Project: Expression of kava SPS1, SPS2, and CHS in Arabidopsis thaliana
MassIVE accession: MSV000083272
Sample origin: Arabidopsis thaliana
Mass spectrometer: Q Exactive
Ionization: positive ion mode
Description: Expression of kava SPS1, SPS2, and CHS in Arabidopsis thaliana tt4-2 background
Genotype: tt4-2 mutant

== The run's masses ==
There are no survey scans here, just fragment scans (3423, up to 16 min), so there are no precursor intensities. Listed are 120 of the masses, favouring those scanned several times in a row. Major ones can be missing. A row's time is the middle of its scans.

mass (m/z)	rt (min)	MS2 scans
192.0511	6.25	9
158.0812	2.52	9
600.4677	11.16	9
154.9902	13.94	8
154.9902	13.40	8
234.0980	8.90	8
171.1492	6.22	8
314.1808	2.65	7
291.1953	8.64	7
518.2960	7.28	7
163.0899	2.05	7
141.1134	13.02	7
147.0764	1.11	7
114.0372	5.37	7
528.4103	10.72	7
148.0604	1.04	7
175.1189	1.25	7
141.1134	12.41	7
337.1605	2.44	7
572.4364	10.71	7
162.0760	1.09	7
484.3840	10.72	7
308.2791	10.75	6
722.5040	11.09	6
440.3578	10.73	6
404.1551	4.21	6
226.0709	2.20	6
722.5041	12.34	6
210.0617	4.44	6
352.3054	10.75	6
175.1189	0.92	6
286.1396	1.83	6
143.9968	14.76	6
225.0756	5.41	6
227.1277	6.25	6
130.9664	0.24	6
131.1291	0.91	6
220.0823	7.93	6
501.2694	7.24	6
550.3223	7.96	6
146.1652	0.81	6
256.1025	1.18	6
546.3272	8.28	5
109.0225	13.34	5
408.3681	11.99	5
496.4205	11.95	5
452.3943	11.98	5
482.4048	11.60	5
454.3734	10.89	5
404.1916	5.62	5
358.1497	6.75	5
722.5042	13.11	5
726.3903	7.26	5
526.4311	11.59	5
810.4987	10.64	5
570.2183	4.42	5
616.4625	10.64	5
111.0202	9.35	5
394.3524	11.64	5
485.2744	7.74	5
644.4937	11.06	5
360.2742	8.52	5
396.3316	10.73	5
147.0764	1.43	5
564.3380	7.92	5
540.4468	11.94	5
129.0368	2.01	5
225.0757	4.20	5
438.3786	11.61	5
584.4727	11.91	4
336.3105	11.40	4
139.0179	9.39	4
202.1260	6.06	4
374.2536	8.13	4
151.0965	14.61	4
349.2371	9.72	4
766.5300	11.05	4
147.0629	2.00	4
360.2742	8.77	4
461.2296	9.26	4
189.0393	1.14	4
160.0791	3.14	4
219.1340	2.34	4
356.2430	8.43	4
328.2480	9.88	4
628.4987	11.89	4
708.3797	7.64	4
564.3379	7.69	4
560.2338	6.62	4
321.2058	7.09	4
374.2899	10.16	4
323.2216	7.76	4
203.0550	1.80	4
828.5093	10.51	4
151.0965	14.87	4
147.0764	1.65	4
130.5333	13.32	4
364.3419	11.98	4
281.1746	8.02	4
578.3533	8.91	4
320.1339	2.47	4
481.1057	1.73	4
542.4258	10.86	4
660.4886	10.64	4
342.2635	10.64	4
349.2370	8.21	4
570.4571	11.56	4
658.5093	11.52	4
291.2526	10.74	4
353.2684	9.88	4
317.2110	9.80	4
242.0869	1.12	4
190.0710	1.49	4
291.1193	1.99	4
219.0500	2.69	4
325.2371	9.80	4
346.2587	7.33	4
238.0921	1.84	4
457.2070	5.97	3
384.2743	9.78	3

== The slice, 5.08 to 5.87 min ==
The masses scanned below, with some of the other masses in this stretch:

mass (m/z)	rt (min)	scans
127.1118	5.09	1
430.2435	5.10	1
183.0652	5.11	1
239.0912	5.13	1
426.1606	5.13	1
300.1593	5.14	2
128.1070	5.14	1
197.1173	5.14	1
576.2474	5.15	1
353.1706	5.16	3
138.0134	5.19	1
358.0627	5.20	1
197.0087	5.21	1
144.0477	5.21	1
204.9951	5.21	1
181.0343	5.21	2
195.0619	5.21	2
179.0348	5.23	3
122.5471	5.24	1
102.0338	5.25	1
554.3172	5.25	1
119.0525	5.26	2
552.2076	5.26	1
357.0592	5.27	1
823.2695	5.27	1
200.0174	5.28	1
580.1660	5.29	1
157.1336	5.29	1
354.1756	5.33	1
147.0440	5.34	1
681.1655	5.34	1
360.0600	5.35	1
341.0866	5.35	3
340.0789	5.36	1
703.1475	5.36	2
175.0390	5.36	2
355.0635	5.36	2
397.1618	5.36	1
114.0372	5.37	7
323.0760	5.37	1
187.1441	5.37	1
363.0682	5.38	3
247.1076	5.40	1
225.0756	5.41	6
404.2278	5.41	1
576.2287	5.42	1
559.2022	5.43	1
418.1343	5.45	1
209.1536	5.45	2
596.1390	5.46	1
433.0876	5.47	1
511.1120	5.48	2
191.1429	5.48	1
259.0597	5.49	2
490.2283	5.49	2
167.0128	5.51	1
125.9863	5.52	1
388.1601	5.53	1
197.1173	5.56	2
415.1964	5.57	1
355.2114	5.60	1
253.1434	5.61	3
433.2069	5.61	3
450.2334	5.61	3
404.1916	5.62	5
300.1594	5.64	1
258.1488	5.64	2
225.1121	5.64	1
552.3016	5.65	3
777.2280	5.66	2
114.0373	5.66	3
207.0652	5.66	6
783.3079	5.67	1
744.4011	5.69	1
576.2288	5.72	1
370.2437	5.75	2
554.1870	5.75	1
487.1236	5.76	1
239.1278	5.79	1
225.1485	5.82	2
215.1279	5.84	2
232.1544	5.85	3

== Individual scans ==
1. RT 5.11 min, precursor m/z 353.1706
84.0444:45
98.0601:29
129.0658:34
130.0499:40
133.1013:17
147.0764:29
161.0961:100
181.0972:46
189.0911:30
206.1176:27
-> Likely formula C17H24N2O6 ([M+H]+, ion C17H25N2O6+).
Fragment ions: 84.0444 C4H6NO+ | 98.0601 C5H8NO+ | 129.0658 C5H9N2O2+ | 130.0499 C5H8NO3+ | 133.1013 C10H13+ | 147.0764 C5H11N2O3+ | 161.0961 C11H13O+ | 181.0972 C9H13N2O2+ | 189.0911 C12H13O2+ | 206.1176 C12H16NO2+

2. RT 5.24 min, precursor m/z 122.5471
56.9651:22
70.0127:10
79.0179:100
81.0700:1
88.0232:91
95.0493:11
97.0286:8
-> No confident formula. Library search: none.

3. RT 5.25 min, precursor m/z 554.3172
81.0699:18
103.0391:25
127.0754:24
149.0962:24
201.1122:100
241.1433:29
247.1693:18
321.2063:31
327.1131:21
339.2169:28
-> By mass alone: 149.0962 C10H13O+, 127.0754 C7H11O2+, 103.0391 C4H7O3+, 81.0699 C6H9+. No confident formula. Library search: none.

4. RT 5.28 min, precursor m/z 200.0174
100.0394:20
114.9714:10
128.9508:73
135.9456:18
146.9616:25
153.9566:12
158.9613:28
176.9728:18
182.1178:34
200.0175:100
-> Reads as inorganic or metal-containing ion.

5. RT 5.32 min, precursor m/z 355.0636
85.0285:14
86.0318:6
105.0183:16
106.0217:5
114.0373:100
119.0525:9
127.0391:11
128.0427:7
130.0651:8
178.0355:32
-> By mass alone: 130.0651 C9H8N+, 127.0391 C6H7O3+, 105.0183 C3H5O4+, 85.0285 C4H5O2+. No confident formula. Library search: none.

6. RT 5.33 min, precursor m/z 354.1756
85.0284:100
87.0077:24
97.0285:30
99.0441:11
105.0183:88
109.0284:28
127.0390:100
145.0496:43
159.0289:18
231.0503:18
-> Likely formula C14H24O9 ([M+NH4]+, ion C14H28NO9+).
Chance of each structure for C14H24O9 [M+NH4]+: 0.07 CC(C)CCOC1OC(COC(=O)CC(=O)O)C(O)C(O)C1O (in silico) | 0.05 CCCCCOC1OC(COC(=O)CC(=O)O)C(O)C(O)C1O (in silico) | 0.88 something else
Fragment ions: 85.0284 C4H5O2+ | 87.0077 C3H3O3+ | 97.0285 C5H5O2+ | 99.0441 C5H7O2+ | 105.0183 C3H5O4+ | 109.0284 C6H5O2+ | 127.0390 C6H7O3+ | 145.0496 C6H9O4+ | 159.0289 C6H7O5+

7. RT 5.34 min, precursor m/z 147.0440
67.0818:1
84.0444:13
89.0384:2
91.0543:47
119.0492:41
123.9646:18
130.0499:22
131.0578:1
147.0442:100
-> Ion formula C9H7O2+; adduct and structure open. Possibly formed in the source.
Fragment ions: 91.0543 C7H7+ (loss of C2O2) | 119.0492 C8H7O+ (loss of CO) | 147.0442 C9H7O2+ precursor

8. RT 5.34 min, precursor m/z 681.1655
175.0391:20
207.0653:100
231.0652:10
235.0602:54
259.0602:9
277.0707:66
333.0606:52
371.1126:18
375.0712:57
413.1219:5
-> Tentative composition C30H33O18+.
Fragment ions: 175.0391 C10H7O3+ | 207.0653 C11H11O4+ | 231.0652 C13H11O4+ | 235.0602 C12H11O5+ | 259.0602 C14H11O5+ | 277.0707 C14H13O6+ | 333.0606 C16H13O8+ | 371.1126 C20H19O7+ | 375.0712 C18H15O9+

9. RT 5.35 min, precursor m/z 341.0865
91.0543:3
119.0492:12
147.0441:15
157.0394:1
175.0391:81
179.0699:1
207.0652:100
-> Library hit: Sinapoyl malate; C15H16O9; [M+H]+; COc1cc(C=CC(=O)OC(CC(=O)O)C(=O)O)cc(OC)c1O.
Fragment ions: 91.0543 C7H7+ benzyl/tropylium | 119.0492 C8H7O+ | 147.0441 C9H7O2+ coumaroyl acylium | 175.0391 C10H7O3+ | 179.0699 C10H11O3+ | 207.0652 C11H11O4+

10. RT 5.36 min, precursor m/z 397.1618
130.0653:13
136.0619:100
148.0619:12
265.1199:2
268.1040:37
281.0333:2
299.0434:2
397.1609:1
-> Likely formula C19H20N6O4 ([M+H]+, ion C19H21N6O4+). Likely class: Purine nucleosides.
Chance of each structure for C19H20N6O4 [M+H]+: 0.22 OCC1OC(n2cnc3c(NCc4c[nH]c5ccccc45)ncnc32)C(O)C1O (in silico) | 0.78 something else
Fragment ions: 130.0653 C9H8N+ | 136.0619 C5H6N5+ | 148.0619 C6H6N5+ | 268.1040 C10H14N5O4+ | 397.1609 C19H21N6O4+ precursor

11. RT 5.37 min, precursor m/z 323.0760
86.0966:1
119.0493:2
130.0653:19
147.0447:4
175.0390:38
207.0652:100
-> Ion formula C15H15O8+; adduct and structure open. Likely class: Cinnamic acids and derivatives.
Chance of each structure for C15H16O9 [M+H-H2O]+: 0.20 Sinapoyl malate, COc1cc(C=CC(=O)OC(CC(=O)O)C(=O)O)cc(OC)c1O | 0.04 COc1cc(C=CC(=O)OC(=O)C(O)CC(=O)O)cc(OC)c1O | 0.76 something else
Fragment ions: 147.0447 C9H7O2+ | 175.0390 C10H7O3+ | 207.0652 C11H11O4+

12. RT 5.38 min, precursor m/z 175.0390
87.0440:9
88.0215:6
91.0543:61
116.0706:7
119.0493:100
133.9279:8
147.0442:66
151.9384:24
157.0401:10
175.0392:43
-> Tentative composition C10H7O3+. This scan alone may not settle the call.
Fragment ions: 91.0543 C7H7+ (loss of C3O3) | 119.0493 C8H7O+ (loss of C2O2) | 147.0442 C9H7O2+ (loss of CO) | 175.0392 C10H7O3+ precursor

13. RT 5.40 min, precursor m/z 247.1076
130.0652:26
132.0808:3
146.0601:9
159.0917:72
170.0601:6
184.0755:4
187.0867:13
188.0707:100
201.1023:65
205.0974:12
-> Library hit: N-Acetyltryptophan; C13H14N2O3; [M+H]+; CC(O)=NC(Cc1c[nH]c2ccccc12)C(=O)O.
Fragment ions: 130.0652 C9H8N+ indolylmethyl (quinolinium) | 132.0808 C9H10N+ | 146.0601 C9H8NO+ | 159.0917 C10H11N2+ tryptophan immonium | 170.0601 C11H8NO+ (loss of C2H7NO2) | 184.0755 C12H10NO+ (loss of CH5NO2) | 187.0867 C11H11N2O+ (loss of C2H4O2) | 188.0707 C11H10NO2+ (loss of C2H5NO) | 201.1023 C12H13N2O+ (loss of CH2O2) | 205.0974 C11H13N2O2+ (loss of C2H2O)

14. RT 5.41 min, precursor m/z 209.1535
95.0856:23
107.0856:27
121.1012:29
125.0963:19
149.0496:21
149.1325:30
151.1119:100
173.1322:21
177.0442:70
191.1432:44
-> Likely formula C13H20O2 ([M+H]+, ion C13H21O2+).
Chance of each structure for C13H20O2 [M+H]+: 0.11 CC(=O)C=CC12OC1(C)CCCC2(C)C | 0.06 3,3,5-trimethyl-4-[(E)-3-oxobut-1-enyl]cyclohexan-1-one, CC(=O)C=CC1C(C)CC(=O)CC1(C)C | 0.83 something else
Fragment ions: 95.0856 C7H11+ | 107.0856 C8H11+ | 121.1012 C9H13+ (loss of C4H8O2) | 125.0963 C8H13O+ (loss of C5H8O) | 149.1325 C11H17+ (loss of C2H4O2) | 151.1119 C10H15O+ (loss of C3H6O) | 173.1322 C13H17+ (loss of 2 H2O) | 191.1432 C13H19O+ (loss of H2O)

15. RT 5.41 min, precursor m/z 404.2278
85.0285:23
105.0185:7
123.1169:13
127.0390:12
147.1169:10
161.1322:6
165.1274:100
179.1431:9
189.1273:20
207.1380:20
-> Likely formula C19H30O8 ([M+NH4]+, ion C19H34NO8+).
Chance of each structure for C19H30O8 [M+NH4]+: 0.07 CC(=O)CCC1=C(C)C(=O)C(OC2OC(CO)C(O)C(O)C2O)CC1(C)C | 0.03 CC(=O)C=CC12OC1(C)CC(OC1OC(CO)C(O)C(O)C1O)CC2(C)C | 0.90 something else
Fragment ions: 85.0285 C4H5O2+ | 105.0185 C3H5O4+ | 123.1169 C9H15+ | 127.0390 C6H7O3+ | 147.1169 C11H15+ | 161.1322 C12H17+ | 165.1274 C11H17O+ | 179.1431 C12H19O+ | 189.1273 C13H17O+ | 207.1380 C13H19O2+

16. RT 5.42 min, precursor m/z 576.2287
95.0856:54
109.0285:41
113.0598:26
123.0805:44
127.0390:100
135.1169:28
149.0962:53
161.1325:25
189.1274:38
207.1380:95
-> Likely formula C25H34O14 ([M+NH4]+, ion C25H38NO14+).
Fragment ions: 95.0856 C7H11+ | 109.0285 C6H5O2+ | 113.0598 C6H9O2+ | 123.0805 C8H11O+ | 127.0390 C6H7O3+ | 135.1169 C10H15+ | 149.0962 C10H13O+ | 161.1325 C12H17+ | 189.1274 C13H17O+ | 207.1380 C13H19O2+

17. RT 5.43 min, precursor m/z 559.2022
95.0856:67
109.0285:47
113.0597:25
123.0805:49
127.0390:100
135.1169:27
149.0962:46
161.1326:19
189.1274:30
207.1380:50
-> Elutes with scan 16, and the two masses fit one molecule, C25H34O14, as [M+NH4]+ there and [M+H]+ here. The ion is then C25H35O14+.
Fragment ions: 95.0856 C7H11+ | 109.0285 C6H5O2+ | 113.0597 C6H9O2+ | 123.0805 C8H11O+ | 127.0390 C6H7O3+ | 135.1169 C10H15+ | 149.0962 C10H13O+ | 161.1326 C12H17+ | 189.1274 C13H17O+ | 207.1380 C13H19O2+

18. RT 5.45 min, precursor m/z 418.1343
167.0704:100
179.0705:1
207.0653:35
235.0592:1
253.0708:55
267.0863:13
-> Likely formula C17H20O11 ([M+NH4]+, ion C17H24NO11+).
Fragment ions: 167.0704 C9H11O3+ | 207.0653 C11H11O4+ | 253.0708 C12H13O6+ | 267.0863 C13H15O6+

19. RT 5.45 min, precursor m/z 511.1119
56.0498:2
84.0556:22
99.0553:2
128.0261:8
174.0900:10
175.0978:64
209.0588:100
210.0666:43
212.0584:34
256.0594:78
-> Ion formula C18H21Cl2N10O4+; adduct and structure open. Likely class: Organonitrogen compounds.
Fragment ions: 84.0556 C3H6N3+ | 128.0261 C6H7ClN+ | 175.0978 C9H11N4+ | 210.0666 C12H8N3O+ | 212.0584 C9H11ClN3O+

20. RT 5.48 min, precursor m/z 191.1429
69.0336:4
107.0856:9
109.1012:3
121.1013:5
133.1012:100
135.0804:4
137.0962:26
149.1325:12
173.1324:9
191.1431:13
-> Comes out with scan 14, and together they fit one molecule, C13H20O2, as [M+H]+ there and [M+H-H2O]+ here. That would make the ion C13H19O+.
Fragment ions: 107.0856 C8H11+ (loss of C5H8O) | 121.1013 C9H13+ (loss of C4H6O) | 133.1012 C10H13+ (loss of C3H6O) | 135.0804 C9H11O+ (loss of C4H8) | 137.0962 C9H13O+ (loss of C4H6) | 149.1325 C11H17+ (loss of C2H2O) | 173.1324 C13H17+ (loss of H2O) | 191.1431 C13H19O+ precursor

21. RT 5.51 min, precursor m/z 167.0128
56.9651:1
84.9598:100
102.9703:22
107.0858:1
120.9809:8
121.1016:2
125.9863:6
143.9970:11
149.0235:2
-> Reads as inorganic or metal-containing ion.

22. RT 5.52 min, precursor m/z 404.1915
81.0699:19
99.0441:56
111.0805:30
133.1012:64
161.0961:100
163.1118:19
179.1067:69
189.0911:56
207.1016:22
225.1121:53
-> Likely formula C18H26O9 ([M+NH4]+, ion C18H30NO9+).
Fragment ions: 81.0699 C6H9+ | 99.0441 C5H7O2+ | 111.0805 C7H11O+ | 133.1012 C10H13+ | 161.0961 C11H13O+ | 163.1118 C11H15O+ | 179.1067 C11H15O2+ | 189.0911 C12H13O2+ | 207.1016 C12H15O3+ | 225.1121 C12H17O4+

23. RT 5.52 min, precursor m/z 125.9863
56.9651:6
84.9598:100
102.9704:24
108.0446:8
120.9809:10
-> Reads as calcium adduct ion (CaC3H4NO2+).

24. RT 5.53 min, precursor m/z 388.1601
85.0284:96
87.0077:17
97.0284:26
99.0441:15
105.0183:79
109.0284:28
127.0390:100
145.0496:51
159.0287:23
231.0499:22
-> Likely formula C17H22O9 ([M+NH4]+, ion C17H26NO9+).
Chance of each structure for C17H22O9 [M+NH4]+: 0.15 O=C(O)CC(=O)OCC1OC(OCCc2ccccc2)C(O)C(O)C1O (in silico) | 0.85 something else
Fragment ions: 85.0284 C4H5O2+ | 87.0077 C3H3O3+ | 97.0284 C5H5O2+ | 99.0441 C5H7O2+ | 105.0183 C3H5O4+ | 109.0284 C6H5O2+ | 127.0390 C6H7O3+ | 145.0496 C6H9O4+ | 159.0287 C6H7O5+ | 231.0499 C9H11O7+

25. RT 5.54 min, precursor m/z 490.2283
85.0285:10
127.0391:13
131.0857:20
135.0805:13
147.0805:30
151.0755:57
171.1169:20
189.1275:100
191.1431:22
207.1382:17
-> Likely formula C22H32O11 ([M+NH4]+, ion C22H36NO11+).
Fragment ions: 85.0285 C4H5O2+ | 127.0391 C6H7O3+ | 131.0857 C10H11+ | 135.0805 C9H11O+ | 147.0805 C10H11O+ | 151.0755 C9H11O2+ | 171.1169 C13H15+ | 189.1275 C13H17O+ | 191.1431 C13H19O+ | 207.1382 C13H19O2+

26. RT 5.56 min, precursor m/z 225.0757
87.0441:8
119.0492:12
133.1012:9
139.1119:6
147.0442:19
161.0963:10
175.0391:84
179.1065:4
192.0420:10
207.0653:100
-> C11H12O5, [M+H]+: Sinapic acid or an isomer (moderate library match). COc1cc(C=CC(=O)O)cc(OC)c1O.
Fragment ions: 119.0492 C8H7O+ | 147.0442 C9H7O2+ (loss of C2H6O3) | 175.0391 C10H7O3+ | 192.0420 C10H8O4+• | 207.0653 C11H11O4+ (loss of H2O)

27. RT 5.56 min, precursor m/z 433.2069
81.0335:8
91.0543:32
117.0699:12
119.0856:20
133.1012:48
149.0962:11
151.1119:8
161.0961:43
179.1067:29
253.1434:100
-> Likely formula C20H32O10 ([M+H]+, ion C20H33O10+).
Fragment ions: 81.0335 C5H5O+ | 91.0543 C7H7+ | 117.0699 C9H9+ | 119.0856 C9H11+ | 133.1012 C10H13+ | 149.0962 C10H13O+ | 151.1119 C10H15O+ | 161.0961 C11H13O+ | 179.1067 C11H15O2+ | 253.1434 C14H21O4+

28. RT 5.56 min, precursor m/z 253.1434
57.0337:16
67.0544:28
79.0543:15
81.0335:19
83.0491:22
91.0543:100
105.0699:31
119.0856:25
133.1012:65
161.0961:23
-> Ion formula C14H21O4+; adduct and structure open.
Fragment ions: 57.0337 C3H5O+ | 67.0544 C5H7+ | 79.0543 C6H7+ | 81.0335 C5H5O+ | 83.0491 C5H7O+ | 91.0543 C7H7+ | 105.0699 C8H9+ | 119.0856 C9H11+ | 133.1012 C10H13+ | 161.0961 C11H13O+ (loss of C3H8O3)

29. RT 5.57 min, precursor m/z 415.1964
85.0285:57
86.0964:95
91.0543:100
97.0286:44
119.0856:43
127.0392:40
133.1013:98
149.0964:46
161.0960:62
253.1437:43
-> Mass differences fit C6H10O5 to 253.1437. By mass alone: 149.0964 C10H13O+, 133.1013 C10H13+, 127.0392 C6H7O3+, 119.0856 C9H11+, 97.0286 C5H5O2+, 91.0543 C7H7+, 86.0964 C5H12N+, 85.0285 C4H5O2+. No confident formula. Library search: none.

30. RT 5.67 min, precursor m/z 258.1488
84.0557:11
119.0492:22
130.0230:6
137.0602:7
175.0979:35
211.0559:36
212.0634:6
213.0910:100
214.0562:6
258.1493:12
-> Mass differences fit C2H7N to 213.0910. By mass alone: 137.0602 C8H9O2+, 84.0557 C3H6N3+. No confident formula. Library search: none.

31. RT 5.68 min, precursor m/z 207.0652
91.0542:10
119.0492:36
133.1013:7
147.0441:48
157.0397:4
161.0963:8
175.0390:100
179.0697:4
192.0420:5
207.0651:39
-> Ion formula C11H11O4+; adduct and structure open. Likely class: Cinnamic acids and derivatives.
Fragment ions: 91.0542 C7H7+ | 119.0492 C8H7O+ (loss of C3H4O3) | 147.0441 C9H7O2+ (loss of C2H4O2) | 175.0390 C10H7O3+ (loss of CH4O) | 179.0697 C10H11O3+ (loss of CO) | 207.0651 C11H11O4+ precursor

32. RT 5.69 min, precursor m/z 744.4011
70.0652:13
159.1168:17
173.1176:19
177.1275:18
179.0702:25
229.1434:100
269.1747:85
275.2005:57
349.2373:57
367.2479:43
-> Likely formula C33H58O17 ([M+NH4]+, ion C33H62NO17+).
Fragment ions: 159.1168 C12H15+ | 173.1176 C9H17O3+ | 177.1275 C12H17O+ | 179.0702 C10H11O3+ | 229.1434 C12H21O4+ | 269.1747 C15H25O4+ | 275.2005 C18H27O2+ | 349.2373 C21H33O4+ | 367.2479 C21H35O5+

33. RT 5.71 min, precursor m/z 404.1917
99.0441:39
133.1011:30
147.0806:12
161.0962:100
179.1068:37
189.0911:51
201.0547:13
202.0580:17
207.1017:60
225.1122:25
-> Likely formula C18H26O9 ([M+NH4]+, ion C18H30NO9+).
Fragment ions: 99.0441 C5H7O2+ | 133.1011 C10H13+ | 147.0806 C10H11O+ | 161.0962 C11H13O+ | 179.1068 C11H15O2+ | 189.0911 C12H13O2+ | 201.0547 C12H9O3+ | 207.1017 C12H15O3+ | 225.1122 C12H17O4+

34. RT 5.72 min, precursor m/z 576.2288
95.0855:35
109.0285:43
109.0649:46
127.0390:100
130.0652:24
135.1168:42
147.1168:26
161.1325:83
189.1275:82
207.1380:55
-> Ion formula C25H38NO14+; adduct and structure open.
Fragment ions: 95.0855 C7H11+ | 109.0285 C6H5O2+ | 109.0649 C7H9O+ | 127.0390 C6H7O3+ | 135.1168 C10H15+ | 147.1168 C11H15+ | 161.1325 C12H17+ | 189.1275 C13H17O+ | 207.1380 C13H19O2+

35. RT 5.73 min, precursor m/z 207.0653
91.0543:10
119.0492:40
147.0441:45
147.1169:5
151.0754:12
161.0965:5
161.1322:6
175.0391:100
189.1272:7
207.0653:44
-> Ion formula C11H11O4+; adduct and structure open.
Fragment ions: 91.0543 C7H7+ | 119.0492 C8H7O+ (loss of C3H4O3) | 147.0441 C9H7O2+ (loss of C2H4O2) | 151.0754 C9H11O2+ (loss of C2O2) | 175.0391 C10H7O3+ (loss of CH4O) | 207.0653 C11H11O4+ precursor

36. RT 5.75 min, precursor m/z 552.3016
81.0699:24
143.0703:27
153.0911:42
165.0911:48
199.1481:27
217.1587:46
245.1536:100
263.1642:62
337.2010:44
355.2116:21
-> Likely formula C25H42O12 ([M+NH4]+, ion C25H46NO12+).
Fragment ions: 81.0699 C6H9+ | 143.0703 C7H11O3+ | 153.0911 C9H13O2+ | 165.0911 C10H13O2+ | 199.1481 C15H19+ | 217.1587 C15H21O+ | 245.1536 C16H21O2+ | 263.1642 C16H23O3+ | 355.2116 C19H31O6+

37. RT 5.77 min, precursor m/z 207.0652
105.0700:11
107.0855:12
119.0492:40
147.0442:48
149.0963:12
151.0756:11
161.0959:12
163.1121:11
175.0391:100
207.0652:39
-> Ion formula C11H11O4+; adduct and structure open.
Fragment ions: 105.0700 C8H9+ | 107.0855 C8H11+ (loss of C3O4) | 119.0492 C8H7O+ (loss of C3H4O3) | 147.0442 C9H7O2+ (loss of C2H4O2) | 151.0756 C9H11O2+ (loss of C2O2) | 175.0391 C10H7O3+ (loss of CH4O) | 207.0652 C11H11O4+ precursor

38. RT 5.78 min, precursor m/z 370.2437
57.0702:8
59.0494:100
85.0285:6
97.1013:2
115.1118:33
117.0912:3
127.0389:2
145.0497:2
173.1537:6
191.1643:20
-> Likely formula C16H32O8 ([M+NH4]+, ion C16H36NO8+). Likely class: Organooxygen compounds.
Chance of each structure for C16H32O8 [M+NH4]+: 0.17 CCCCOCC(C)OCC(C)OC1OC(CO)C(O)C(O)C1O (in silico) | 0.83 something else
Fragment ions: 57.0702 C4H9+ | 59.0494 C3H7O+ | 85.0285 C4H5O2+ | 115.1118 C7H15O+ | 173.1537 C10H21O2+ | 191.1643 C10H23O3+

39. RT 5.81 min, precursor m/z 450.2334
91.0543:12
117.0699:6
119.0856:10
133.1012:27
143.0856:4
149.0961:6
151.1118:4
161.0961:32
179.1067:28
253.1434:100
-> This mass peaks at the same time as that of scan 27, and together they fit one molecule, C20H32O10, as [M+H]+ there and [M+NH4]+ here. That would make the ion C20H36NO10+.
Fragment ions: 91.0543 C7H7+ | 117.0699 C9H9+ | 119.0856 C9H11+ | 133.1012 C10H13+ | 143.0856 C11H11+ | 149.0961 C10H13O+ | 151.1118 C10H15O+ | 161.0961 C11H13O+ | 179.1067 C11H15O2+ | 253.1434 C14H21O4+

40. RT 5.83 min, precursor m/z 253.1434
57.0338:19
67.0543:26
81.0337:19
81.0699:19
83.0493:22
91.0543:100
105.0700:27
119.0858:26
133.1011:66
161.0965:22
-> Ion formula C14H21O4+; adduct and structure open.
Fragment ions: 57.0338 C3H5O+ | 67.0543 C5H7+ | 81.0337 C5H5O+ | 81.0699 C6H9+ | 83.0493 C5H7O+ | 91.0543 C7H7+ | 105.0700 C8H9+ | 119.0858 C9H11+ | 133.1011 C10H13+ | 161.0965 C11H13O+ (loss of C3H8O3)

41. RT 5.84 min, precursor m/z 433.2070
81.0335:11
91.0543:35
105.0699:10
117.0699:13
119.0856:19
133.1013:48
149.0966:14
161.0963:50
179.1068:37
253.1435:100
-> Likely formula C20H32O10 ([M+H]+, ion C20H33O10+).
Fragment ions: 81.0335 C5H5O+ | 91.0543 C7H7+ | 105.0699 C8H9+ | 117.0699 C9H9+ | 119.0856 C9H11+ | 133.1013 C10H13+ | 149.0966 C10H13O+ | 161.0963 C11H13O+ | 179.1068 C11H15O2+ | 253.1435 C14H21O4+

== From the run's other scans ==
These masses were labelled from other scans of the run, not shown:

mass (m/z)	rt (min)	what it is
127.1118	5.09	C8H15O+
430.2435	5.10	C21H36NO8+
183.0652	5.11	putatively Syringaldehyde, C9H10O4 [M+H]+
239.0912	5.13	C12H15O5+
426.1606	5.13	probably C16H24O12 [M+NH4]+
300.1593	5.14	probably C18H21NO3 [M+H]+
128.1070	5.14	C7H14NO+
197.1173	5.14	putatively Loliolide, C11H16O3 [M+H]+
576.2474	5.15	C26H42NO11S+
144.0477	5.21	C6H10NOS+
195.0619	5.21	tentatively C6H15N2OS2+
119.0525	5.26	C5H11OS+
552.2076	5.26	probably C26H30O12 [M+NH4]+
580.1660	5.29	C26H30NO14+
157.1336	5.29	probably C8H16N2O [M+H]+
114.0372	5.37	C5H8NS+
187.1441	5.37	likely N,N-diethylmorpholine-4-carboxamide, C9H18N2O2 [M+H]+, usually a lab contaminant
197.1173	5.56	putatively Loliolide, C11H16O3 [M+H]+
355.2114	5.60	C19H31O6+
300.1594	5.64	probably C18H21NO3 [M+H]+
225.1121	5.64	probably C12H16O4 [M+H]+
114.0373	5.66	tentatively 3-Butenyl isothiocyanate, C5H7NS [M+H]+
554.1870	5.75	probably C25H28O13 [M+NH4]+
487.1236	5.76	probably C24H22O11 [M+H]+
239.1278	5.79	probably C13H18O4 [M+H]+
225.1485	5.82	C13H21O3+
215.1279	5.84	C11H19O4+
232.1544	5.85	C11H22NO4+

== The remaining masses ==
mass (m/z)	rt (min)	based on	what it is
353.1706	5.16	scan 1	probably C17H24N2O6 [M+H]+
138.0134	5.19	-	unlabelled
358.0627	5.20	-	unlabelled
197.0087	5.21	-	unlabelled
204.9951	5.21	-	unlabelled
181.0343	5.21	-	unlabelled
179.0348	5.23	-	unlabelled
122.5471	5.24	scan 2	unlabelled
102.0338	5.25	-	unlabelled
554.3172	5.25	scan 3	unlabelled
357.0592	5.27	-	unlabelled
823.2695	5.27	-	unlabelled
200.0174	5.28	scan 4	probably an inorganic or metal-containing ion
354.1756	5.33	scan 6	probably C14H24O9 [M+NH4]+
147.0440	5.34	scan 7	C9H7O2+
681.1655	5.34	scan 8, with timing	probably [2M+H]+ of the molecule that gives 341.0866 (putatively Sinapoyl malate)
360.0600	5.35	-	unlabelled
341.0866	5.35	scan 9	putatively Sinapoyl malate, C15H16O9 [M+H]+
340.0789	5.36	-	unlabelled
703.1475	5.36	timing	probably [2M+Na]+ of the molecule that gives 341.0866 (putatively Sinapoyl malate)
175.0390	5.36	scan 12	tentatively C10H7O3+
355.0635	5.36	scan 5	unlabelled
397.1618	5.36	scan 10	probably C19H20N6O4 [M+H]+
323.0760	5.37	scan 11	C15H15O8+
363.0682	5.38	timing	probably [M+Na]+ of the molecule that gives 341.0866 (putatively Sinapoyl malate)
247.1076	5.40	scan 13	putatively N-Acetyltryptophan, C13H14N2O3 [M+H]+
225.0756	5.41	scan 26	tentatively Sinapic acid or an isomer, C11H12O5 [M+H]+
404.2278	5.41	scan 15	probably C19H30O8 [M+NH4]+
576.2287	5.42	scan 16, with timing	probably [M+NH4]+ of the molecule that gives 559.2022 (C25H34O14)
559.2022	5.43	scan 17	probably C25H34O14 [M+H]+
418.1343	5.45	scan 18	probably C17H20O11 [M+NH4]+
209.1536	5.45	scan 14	probably C13H20O2 [M+H]+
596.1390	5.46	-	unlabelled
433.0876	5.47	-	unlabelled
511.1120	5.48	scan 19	C18H21Cl2N10O4+
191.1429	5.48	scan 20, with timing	probably [M+H-H2O]+ of the molecule that gives 209.1536 (C13H20O2)
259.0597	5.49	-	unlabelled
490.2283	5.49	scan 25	probably C22H32O11 [M+NH4]+
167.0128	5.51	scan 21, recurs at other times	probably an inorganic or metal-containing ion (perhaps background, or a peak's tail)
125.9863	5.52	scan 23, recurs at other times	probably a calcium adduct ion (perhaps background, or a peak's tail)
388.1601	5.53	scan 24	probably C17H22O9 [M+NH4]+
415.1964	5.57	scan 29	unlabelled
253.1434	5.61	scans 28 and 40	C14H21O4+
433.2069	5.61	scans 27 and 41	probably C20H32O10 [M+H]+
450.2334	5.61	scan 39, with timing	probably [M+NH4]+ of the molecule that gives 433.2069 (C20H32O10)
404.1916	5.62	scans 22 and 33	probably C18H26O9 [M+NH4]+
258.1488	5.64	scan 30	unlabelled
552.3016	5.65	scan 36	probably C25H42O12 [M+NH4]+
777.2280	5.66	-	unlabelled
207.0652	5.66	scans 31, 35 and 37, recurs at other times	C11H11O4+ (perhaps background, or a peak's tail)
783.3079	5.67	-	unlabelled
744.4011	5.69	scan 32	probably C33H58O17 [M+NH4]+
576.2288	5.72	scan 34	C25H38NO14+
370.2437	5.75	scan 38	probably C16H32O8 [M+NH4]+

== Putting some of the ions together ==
- At 5.35 min, 4 masses probably come from one molecule, putatively Sinapoyl malate (C15H16O9): 341.0866 [M+H]+, 363.0682 [M+Na]+, 681.1655 [2M+H]+ and 703.1475 [2M+Na]+.
- At 5.43 min, 2 masses probably come from one molecule, C25H34O14: 559.2022 [M+H]+ and 576.2287 [M+NH4]+.
- At 5.45 min, 2 masses probably come from one molecule, C13H20O2: 209.1536 [M+H]+ and 191.1429 [M+H-H2O]+.
- At 5.61 min, 2 masses probably come from one molecule, C20H32O10: 433.2069 [M+H]+ and 450.2334 [M+NH4]+.